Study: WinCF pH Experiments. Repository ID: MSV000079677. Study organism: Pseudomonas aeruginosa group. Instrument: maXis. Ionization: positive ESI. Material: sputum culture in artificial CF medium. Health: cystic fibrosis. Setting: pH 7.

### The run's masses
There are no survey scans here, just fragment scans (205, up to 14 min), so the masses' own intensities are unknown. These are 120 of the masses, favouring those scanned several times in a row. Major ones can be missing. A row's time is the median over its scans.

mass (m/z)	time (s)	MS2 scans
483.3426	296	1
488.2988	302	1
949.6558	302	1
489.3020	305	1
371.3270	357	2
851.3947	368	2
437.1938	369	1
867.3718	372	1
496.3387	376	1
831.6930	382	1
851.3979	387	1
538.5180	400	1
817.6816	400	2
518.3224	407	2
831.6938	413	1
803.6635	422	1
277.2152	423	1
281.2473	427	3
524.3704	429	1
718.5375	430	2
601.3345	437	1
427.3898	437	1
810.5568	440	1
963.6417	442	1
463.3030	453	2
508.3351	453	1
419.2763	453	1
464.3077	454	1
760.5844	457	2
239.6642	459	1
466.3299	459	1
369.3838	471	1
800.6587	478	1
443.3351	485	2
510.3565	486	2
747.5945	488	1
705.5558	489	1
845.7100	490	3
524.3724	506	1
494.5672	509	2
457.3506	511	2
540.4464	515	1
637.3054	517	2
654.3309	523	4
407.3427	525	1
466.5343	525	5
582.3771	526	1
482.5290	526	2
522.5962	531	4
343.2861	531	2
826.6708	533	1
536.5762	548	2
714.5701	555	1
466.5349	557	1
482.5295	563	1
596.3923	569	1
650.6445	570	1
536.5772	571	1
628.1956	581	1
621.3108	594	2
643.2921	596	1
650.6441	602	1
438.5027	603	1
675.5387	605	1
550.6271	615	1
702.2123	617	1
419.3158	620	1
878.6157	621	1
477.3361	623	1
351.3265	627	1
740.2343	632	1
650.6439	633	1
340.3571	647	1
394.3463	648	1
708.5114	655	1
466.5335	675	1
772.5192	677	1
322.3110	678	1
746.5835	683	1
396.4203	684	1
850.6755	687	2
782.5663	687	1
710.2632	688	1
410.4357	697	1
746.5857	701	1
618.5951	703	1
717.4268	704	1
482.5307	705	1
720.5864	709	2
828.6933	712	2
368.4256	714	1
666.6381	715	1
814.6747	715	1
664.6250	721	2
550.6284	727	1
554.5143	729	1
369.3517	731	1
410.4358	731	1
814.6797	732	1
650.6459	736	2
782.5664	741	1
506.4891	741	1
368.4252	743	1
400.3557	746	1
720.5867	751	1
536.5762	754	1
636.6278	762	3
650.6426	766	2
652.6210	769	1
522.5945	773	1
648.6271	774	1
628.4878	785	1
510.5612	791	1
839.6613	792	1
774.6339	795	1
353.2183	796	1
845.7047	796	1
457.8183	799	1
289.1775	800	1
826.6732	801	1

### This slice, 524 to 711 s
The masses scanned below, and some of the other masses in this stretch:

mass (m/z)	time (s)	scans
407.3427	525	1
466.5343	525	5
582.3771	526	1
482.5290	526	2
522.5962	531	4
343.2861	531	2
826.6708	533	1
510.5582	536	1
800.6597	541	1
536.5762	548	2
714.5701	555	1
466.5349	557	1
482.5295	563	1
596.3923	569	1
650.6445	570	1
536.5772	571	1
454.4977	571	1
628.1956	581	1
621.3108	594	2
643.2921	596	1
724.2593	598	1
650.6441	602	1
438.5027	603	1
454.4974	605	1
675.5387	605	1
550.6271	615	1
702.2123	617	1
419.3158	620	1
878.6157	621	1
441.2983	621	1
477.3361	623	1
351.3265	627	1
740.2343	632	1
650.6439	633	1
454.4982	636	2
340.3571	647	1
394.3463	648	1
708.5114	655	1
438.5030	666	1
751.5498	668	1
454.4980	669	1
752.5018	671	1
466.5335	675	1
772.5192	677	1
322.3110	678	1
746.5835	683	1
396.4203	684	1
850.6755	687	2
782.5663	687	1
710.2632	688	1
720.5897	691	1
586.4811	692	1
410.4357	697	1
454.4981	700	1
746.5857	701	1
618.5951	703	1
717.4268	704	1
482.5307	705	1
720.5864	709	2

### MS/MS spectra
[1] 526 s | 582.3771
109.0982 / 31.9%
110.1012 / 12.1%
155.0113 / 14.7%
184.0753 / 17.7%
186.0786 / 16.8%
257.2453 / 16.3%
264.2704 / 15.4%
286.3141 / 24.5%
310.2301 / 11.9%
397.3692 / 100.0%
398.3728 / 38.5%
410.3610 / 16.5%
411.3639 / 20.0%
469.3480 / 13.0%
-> Tentatively the lipid PS O-22:0 (C28H56NO9P, [M+H]+). (p = 0.57).
Assigned peaks:
155.0113 C3H8O5P+
397.3692 C25H49O3+
410.3610 C25H48NO3+

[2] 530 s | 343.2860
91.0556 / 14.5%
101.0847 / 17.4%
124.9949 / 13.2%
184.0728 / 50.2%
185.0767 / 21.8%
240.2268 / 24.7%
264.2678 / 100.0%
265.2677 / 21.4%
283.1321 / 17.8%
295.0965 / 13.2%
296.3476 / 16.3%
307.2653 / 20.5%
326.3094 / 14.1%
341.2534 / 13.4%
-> Neutral losses: 2 H2O to 307.2653.

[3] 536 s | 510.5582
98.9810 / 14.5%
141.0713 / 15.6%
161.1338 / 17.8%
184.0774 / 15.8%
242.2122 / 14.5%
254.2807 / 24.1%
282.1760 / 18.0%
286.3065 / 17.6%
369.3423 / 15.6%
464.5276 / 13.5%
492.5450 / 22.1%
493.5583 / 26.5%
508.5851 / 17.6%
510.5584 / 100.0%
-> Tentative composition C34H72NO+. This scan alone may not settle the call. Much of the strong signal is not assigned to this ion.

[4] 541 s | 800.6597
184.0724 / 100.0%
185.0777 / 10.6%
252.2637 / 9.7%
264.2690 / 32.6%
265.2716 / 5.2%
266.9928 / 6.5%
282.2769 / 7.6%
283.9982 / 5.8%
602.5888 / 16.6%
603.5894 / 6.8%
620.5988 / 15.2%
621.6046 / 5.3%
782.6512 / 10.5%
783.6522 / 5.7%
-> Neutral losses: H2O to 782.6512, C6H12O6 to 620.5988.

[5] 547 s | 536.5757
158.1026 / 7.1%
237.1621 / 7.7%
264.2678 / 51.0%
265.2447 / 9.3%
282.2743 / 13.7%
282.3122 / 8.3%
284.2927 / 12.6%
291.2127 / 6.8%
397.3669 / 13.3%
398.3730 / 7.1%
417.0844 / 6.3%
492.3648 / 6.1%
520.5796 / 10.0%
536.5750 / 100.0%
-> Tentative composition C36H74NO+. This scan alone may not settle the call.

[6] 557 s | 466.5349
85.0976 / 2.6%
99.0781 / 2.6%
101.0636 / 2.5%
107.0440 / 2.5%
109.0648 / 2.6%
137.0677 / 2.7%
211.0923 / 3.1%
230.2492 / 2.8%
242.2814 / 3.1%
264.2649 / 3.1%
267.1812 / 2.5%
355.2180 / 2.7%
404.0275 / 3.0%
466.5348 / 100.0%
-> Tentative composition C32H68N+.

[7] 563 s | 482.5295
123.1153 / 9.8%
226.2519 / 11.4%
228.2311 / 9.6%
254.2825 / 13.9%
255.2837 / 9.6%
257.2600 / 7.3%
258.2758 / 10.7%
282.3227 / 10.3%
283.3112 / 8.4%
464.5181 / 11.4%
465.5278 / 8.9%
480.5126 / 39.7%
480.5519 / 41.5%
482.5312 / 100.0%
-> Composition C32H68NO+; not identified further. This scan alone may not settle the call.

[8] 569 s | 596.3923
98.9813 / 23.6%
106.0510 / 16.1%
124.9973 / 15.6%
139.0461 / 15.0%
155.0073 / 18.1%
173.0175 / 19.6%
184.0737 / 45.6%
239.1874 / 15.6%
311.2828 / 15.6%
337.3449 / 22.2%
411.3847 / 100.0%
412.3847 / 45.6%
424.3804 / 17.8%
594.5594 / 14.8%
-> Tentatively the lipid PS O-23:0 (C29H58NO9P, [M+H]+). (p = 0.57).
Assigned peaks:
337.3449 C23H45O+
411.3847 C26H51O3+
424.3804 C26H50NO3+

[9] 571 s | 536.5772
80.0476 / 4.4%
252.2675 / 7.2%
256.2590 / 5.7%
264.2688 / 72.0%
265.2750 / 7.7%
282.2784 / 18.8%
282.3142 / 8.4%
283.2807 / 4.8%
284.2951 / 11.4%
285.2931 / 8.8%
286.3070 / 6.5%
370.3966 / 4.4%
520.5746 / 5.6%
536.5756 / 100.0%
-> Tentative composition C36H74NO+. (p = 0.57).
Assigned peaks:
252.2675 C17H34N+
264.2688 C18H34N+
282.2784 C18H36NO+
282.3142 C19H40N+
284.2951 C18H38NO+
536.5756 C36H74NO+ (precursor)

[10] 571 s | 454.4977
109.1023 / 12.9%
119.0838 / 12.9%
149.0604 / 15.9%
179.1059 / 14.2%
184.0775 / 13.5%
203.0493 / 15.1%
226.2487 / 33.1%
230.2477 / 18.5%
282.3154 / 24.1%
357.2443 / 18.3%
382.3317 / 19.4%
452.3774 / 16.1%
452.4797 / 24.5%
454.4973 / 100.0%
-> Composition C30H64NO+; not identified further. This scan alone may not settle the call. Much of the strong signal is not assigned to this ion.

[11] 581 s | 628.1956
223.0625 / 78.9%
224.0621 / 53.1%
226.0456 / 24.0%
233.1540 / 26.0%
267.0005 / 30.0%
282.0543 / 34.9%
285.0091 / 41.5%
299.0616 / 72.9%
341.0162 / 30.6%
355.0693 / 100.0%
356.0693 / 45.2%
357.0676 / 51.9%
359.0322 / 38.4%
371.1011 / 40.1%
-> Unknown.

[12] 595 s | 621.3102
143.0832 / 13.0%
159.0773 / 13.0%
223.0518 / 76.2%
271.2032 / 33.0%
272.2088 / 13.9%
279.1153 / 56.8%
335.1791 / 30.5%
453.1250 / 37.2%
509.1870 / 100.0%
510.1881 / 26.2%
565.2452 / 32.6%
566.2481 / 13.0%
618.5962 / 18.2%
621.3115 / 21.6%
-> [M+H]+ of C33H50O7P2; a weak lead is CC(C)(C)c1ccc(OP2OCC3(CO2)COP(=O)(Oc2ccc(C(C)(C)C)cc2C(C)(C)C)OC3)c(C(C)(C)C)c1 or something close to it. (p = 0.50).
Chance of each structure for C33H50O7P2 [M+H]+:
CC(C)(C)c1ccc(OP2OCC3(CO2)COP(=O)(Oc2ccc(C(C)(C)C)cc2C(C)(C)C)OC3)c(C(C)(C)C)c1 (0.35)
none of these (0.65)
Assigned peaks:
223.0518 C11H12O3P+
335.1791 C26H23+
453.1250 C21H27O7P2+
509.1870 C25H35O7P2+
565.2452 C29H43O7P2+
621.3115 C33H51O7P2+ (precursor)

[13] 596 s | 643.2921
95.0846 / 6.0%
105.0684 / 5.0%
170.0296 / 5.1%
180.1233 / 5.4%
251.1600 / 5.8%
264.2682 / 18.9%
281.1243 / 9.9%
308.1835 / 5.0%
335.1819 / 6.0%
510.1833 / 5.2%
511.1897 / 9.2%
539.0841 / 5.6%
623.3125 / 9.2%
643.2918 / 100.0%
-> Comes out with scan 12, and together they fit one molecule, C33H50O7P2, as [M+H]+ there and [M+Na]+ here. That would make the ion C33H50NaO7P2+.

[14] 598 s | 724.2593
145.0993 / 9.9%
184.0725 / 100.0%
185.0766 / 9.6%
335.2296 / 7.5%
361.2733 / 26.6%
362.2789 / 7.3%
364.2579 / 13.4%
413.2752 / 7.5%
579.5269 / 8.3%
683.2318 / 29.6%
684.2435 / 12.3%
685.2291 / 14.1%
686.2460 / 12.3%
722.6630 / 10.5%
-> No confident match or formula.

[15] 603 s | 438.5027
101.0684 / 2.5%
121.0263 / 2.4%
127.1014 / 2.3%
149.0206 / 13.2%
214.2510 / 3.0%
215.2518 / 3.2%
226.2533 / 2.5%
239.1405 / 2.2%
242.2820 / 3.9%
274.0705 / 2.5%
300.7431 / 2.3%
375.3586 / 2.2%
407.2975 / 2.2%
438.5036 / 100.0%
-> Tentative composition C30H64N+.

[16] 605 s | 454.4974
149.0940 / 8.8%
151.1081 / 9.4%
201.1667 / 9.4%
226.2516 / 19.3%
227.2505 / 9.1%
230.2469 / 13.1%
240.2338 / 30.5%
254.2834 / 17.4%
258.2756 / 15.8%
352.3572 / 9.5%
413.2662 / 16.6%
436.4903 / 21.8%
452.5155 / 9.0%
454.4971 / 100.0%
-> Tentative composition C30H64NO+.

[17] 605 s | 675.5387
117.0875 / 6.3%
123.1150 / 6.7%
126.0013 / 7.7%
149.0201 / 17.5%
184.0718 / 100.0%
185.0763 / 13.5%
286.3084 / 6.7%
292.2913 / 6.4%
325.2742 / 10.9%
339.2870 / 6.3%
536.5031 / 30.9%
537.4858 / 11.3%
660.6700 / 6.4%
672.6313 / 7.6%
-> Composition C37H76N2O6P+; not identified further. This scan alone may not settle the call.

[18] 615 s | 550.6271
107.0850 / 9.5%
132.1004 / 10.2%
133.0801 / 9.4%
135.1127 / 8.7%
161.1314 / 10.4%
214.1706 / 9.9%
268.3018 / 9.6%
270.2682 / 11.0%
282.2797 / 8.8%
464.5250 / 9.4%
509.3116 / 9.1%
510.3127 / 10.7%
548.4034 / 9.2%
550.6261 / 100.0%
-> Tentative composition C38H80N+. This scan alone may not settle the call.

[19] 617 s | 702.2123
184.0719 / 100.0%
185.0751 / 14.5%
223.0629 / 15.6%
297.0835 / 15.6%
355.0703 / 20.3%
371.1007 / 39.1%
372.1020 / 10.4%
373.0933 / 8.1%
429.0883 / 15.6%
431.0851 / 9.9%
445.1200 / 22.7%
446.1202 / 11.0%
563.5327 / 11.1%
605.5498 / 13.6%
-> Reads as siloxane background ion. This scan alone may not settle the call. (p = 0.93)

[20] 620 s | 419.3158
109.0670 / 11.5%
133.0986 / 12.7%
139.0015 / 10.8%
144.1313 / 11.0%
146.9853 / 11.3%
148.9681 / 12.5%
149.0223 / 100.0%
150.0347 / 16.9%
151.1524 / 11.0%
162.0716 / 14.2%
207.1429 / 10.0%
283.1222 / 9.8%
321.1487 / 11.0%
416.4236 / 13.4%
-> Tentative composition C26H43O4+.

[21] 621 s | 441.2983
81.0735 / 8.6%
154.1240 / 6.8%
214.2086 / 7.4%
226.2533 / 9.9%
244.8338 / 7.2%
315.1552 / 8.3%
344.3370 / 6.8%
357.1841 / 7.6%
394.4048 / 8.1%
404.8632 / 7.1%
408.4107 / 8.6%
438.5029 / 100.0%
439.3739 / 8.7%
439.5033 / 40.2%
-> Tentative composition C26H42NaO4+. Another ion of the same compound would help confirm this. Much of the strong signal is not assigned to this ion.

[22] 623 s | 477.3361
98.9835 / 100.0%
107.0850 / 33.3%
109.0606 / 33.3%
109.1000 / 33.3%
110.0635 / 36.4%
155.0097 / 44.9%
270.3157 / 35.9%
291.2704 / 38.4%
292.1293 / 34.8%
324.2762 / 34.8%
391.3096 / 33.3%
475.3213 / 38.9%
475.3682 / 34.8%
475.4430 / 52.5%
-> Fragments with one fitting formula: 107.0850 C8H11+.

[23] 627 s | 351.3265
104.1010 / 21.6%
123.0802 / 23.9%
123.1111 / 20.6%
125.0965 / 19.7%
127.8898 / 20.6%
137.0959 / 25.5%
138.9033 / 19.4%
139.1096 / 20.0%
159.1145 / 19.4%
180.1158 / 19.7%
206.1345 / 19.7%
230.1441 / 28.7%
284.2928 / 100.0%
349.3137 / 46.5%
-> Fragments with one fitting formula: 125.0965 C8H13O+.

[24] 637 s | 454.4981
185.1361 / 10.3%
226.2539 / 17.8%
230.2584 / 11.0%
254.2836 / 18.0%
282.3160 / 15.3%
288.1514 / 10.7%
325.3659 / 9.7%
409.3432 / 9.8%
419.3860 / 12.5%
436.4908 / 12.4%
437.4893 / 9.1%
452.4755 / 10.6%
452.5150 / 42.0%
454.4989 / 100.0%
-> Tentative composition C30H64NO+.

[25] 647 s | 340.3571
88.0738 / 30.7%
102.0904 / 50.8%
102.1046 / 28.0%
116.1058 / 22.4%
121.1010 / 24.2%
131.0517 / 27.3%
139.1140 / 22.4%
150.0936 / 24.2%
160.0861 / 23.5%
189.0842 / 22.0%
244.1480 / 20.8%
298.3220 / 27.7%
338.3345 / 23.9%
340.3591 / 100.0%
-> Tentative composition C22H46NO+.

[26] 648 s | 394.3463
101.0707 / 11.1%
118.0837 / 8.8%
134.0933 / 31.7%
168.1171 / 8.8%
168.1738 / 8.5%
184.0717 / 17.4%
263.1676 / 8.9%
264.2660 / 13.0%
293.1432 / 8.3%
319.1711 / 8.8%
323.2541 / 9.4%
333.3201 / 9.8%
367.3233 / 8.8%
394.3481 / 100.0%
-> Fragments with one fitting formula: 168.1738 C11H22N+, 101.0707 C4H9N2O+.

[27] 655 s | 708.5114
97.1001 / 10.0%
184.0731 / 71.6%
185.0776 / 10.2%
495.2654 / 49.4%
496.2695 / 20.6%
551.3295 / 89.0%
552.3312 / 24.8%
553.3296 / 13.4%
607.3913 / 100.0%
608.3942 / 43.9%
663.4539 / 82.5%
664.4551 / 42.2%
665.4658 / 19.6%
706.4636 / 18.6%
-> Neutral losses: C2H7N to 663.4539. Fragments with one fitting formula: 97.1001 C7H13+.

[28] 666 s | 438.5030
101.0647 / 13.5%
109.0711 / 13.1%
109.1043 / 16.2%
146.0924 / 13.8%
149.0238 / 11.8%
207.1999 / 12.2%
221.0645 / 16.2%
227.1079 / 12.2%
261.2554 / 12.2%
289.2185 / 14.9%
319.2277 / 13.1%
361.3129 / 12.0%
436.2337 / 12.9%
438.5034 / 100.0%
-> Tentative composition C30H64N+. Much of the strong signal is not assigned to this ion.

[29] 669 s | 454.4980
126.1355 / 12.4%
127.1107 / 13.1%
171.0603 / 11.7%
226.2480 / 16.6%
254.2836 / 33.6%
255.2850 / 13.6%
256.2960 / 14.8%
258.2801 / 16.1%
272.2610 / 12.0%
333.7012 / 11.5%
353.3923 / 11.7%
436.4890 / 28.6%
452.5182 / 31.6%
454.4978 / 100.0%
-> Tentative composition C30H64NO+. Much of the strong signal is not assigned to this ion.

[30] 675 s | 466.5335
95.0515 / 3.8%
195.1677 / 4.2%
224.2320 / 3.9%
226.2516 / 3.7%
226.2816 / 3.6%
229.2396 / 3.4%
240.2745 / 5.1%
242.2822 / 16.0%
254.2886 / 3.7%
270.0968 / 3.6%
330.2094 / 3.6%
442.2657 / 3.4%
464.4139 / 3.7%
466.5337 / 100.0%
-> Tentative composition C32H68N+.

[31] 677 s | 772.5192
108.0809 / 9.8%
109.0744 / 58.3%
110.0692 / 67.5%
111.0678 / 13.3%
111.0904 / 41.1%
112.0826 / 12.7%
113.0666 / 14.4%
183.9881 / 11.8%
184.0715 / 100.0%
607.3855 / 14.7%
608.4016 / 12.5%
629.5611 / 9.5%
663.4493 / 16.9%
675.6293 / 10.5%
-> Fragments with one fitting formula: 108.0809 C7H10N+.

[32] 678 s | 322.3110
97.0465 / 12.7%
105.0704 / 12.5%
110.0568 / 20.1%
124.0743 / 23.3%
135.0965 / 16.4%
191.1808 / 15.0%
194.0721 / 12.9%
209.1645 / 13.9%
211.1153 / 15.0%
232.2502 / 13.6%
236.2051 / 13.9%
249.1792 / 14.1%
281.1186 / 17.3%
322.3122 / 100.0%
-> Tentative composition C21H40NO+. Much of the strong signal is not assigned to this ion.

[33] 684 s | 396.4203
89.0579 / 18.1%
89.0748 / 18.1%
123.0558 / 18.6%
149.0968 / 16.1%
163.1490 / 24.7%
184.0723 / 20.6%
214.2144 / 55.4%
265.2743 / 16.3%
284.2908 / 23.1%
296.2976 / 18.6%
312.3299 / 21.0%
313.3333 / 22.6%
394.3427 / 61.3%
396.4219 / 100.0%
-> Fragments with one fitting formula: 163.1490 C12H19+, 149.0968 C10H13O+.

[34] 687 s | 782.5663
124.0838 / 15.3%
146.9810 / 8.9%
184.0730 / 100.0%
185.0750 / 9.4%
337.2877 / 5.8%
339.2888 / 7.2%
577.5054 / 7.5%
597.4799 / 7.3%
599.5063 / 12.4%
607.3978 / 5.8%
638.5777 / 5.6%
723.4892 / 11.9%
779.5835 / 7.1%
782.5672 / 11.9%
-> Tentative composition C42H82NNaO8P+. (p = 0.66). Class: Glycerophospholipids.
Assigned peaks:
146.9810 C2H5NaO4P+
599.5063 C39H67O4+
723.4892 C39H73NaO8P+
782.5672 C42H82NNaO8P+ (precursor)

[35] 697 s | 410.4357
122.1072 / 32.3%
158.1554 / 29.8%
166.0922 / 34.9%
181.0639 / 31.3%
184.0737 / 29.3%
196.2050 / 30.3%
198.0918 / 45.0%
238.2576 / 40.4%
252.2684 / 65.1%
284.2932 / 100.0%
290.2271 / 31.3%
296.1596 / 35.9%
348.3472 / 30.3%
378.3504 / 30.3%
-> Tentative composition C27H56NO+.

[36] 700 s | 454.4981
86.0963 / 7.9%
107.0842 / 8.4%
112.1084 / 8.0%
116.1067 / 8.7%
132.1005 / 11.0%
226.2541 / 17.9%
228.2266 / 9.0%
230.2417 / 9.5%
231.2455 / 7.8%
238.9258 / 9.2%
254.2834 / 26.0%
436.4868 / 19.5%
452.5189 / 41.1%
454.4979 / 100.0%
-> Tentative composition C30H64NO+.

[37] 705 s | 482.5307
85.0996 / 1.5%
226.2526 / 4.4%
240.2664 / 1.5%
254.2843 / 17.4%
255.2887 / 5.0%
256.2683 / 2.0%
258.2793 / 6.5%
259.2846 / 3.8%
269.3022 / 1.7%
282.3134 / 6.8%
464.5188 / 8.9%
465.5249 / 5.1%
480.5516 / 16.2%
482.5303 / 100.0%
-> C32H68NO+; most likely C32H67NO as [M+H]+. No structure assigned. (p = 0.83).
Chance of each structure for C32H67NO [M+H]+:
N-hexadecylhexadecan-1-amine oxide, CCCCCCCCCCCCCCCC[NH+]([O-])CCCCCCCCCCCCCCCC (0.26)
CCCCCCCCCCCCCCCCCC[NH+]([O-])CCCCCCCCCCCCCC (in silico) (0.05)
none of these (0.69)
Assigned peaks:
226.2526 C15H32N+
254.2843 C17H36N+
258.2793 C16H36NO+
282.3134 C19H40N+
464.5188 C32H66N+
482.5303 C32H68NO+ (precursor)

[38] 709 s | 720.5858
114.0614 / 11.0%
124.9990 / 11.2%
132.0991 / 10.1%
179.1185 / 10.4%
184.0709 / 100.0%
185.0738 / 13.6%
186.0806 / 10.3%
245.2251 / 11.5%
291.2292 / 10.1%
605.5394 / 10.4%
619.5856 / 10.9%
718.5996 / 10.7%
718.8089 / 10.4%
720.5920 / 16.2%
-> Composition C40H83NO7P+; not identified further. This scan alone may not settle the call.

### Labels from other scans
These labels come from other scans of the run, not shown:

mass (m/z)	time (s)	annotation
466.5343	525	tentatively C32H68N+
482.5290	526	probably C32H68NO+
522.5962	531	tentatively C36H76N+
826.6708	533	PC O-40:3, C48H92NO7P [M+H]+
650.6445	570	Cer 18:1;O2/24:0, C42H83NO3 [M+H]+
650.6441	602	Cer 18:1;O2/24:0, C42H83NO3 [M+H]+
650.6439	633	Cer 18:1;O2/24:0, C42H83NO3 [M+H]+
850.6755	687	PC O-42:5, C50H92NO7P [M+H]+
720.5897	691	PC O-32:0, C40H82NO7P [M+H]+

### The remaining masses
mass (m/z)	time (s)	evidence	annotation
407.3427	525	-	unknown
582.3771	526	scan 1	tentatively PS O-22:0, C28H56NO9P [M+H]+
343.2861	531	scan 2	unknown
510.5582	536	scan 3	tentatively C34H72NO+ (the spectrum may be mixed)
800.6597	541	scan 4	unknown
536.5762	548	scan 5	tentatively C36H74NO+
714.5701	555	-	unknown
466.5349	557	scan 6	tentatively C32H68N+
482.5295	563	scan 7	probably C32H68NO+
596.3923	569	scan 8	tentatively PS O-23:0, C29H58NO9P [M+H]+
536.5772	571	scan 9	tentatively C36H74NO+
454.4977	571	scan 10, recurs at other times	probably C30H64NO+ (the spectrum may be mixed) (perhaps background, or a peak's tail)
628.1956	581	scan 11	unknown
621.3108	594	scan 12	tentatively CC(C)(C)c1ccc(OP2OCC3(CO2)COP(=O)(Oc2ccc(C(C)(C)C)cc2C(C)(C)C)OC3)c(C(C)(C)C)c1 or an isomer, C33H50O7P2 [M+H]+, usually a lab contaminant
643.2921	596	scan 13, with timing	probably [M+Na]+ of the molecule that gives 621.3108 (C33H50O7P2), usually a lab contaminant
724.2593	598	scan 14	unknown
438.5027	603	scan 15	tentatively C30H64N+
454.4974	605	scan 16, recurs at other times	tentatively C30H64NO+ (perhaps background, or a peak's tail)
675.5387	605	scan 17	probably C37H76N2O6P+
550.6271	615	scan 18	tentatively C38H80N+
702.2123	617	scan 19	probably a siloxane background ion
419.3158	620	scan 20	tentatively C26H43O4+
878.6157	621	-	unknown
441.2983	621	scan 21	tentatively C26H42NaO4+ (the spectrum may be mixed)
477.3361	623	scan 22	unknown
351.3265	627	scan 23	unknown
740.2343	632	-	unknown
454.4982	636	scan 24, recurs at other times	tentatively C30H64NO+ (perhaps background, or a peak's tail)
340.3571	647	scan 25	tentatively C22H46NO+
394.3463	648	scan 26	unknown
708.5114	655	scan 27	unknown
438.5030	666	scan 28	tentatively C30H64N+ (the spectrum may be mixed)
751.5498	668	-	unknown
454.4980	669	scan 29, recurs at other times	tentatively C30H64NO+ (the spectrum may be mixed) (perhaps background, or a peak's tail)
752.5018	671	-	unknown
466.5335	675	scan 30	tentatively C32H68N+
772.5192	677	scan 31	unknown
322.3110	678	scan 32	tentatively C21H40NO+ (the spectrum may be mixed)
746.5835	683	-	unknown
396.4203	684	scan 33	unknown
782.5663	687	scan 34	tentatively C42H82NNaO8P+
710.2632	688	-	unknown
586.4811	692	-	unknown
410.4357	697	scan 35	tentatively C27H56NO+
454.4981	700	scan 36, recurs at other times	tentatively C30H64NO+ (perhaps background, or a peak's tail)
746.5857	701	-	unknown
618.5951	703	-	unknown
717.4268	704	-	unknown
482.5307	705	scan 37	probably C32H67NO [M+H]+
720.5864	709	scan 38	probably C40H83NO7P+

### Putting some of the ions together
- At 594 s, 2 masses probably come from one molecule, tentatively CC(C)(C)c1ccc(OP2OCC3(CO2)COP(=O)(Oc2ccc(C(C)(C)C)cc2C(C)(C)C)OC3)c(C(C)(C)C)c1 or an isomer (C33H50O7P2), usually a lab contaminant: 621.3108 [M+H]+ and 643.2921 [M+Na]+.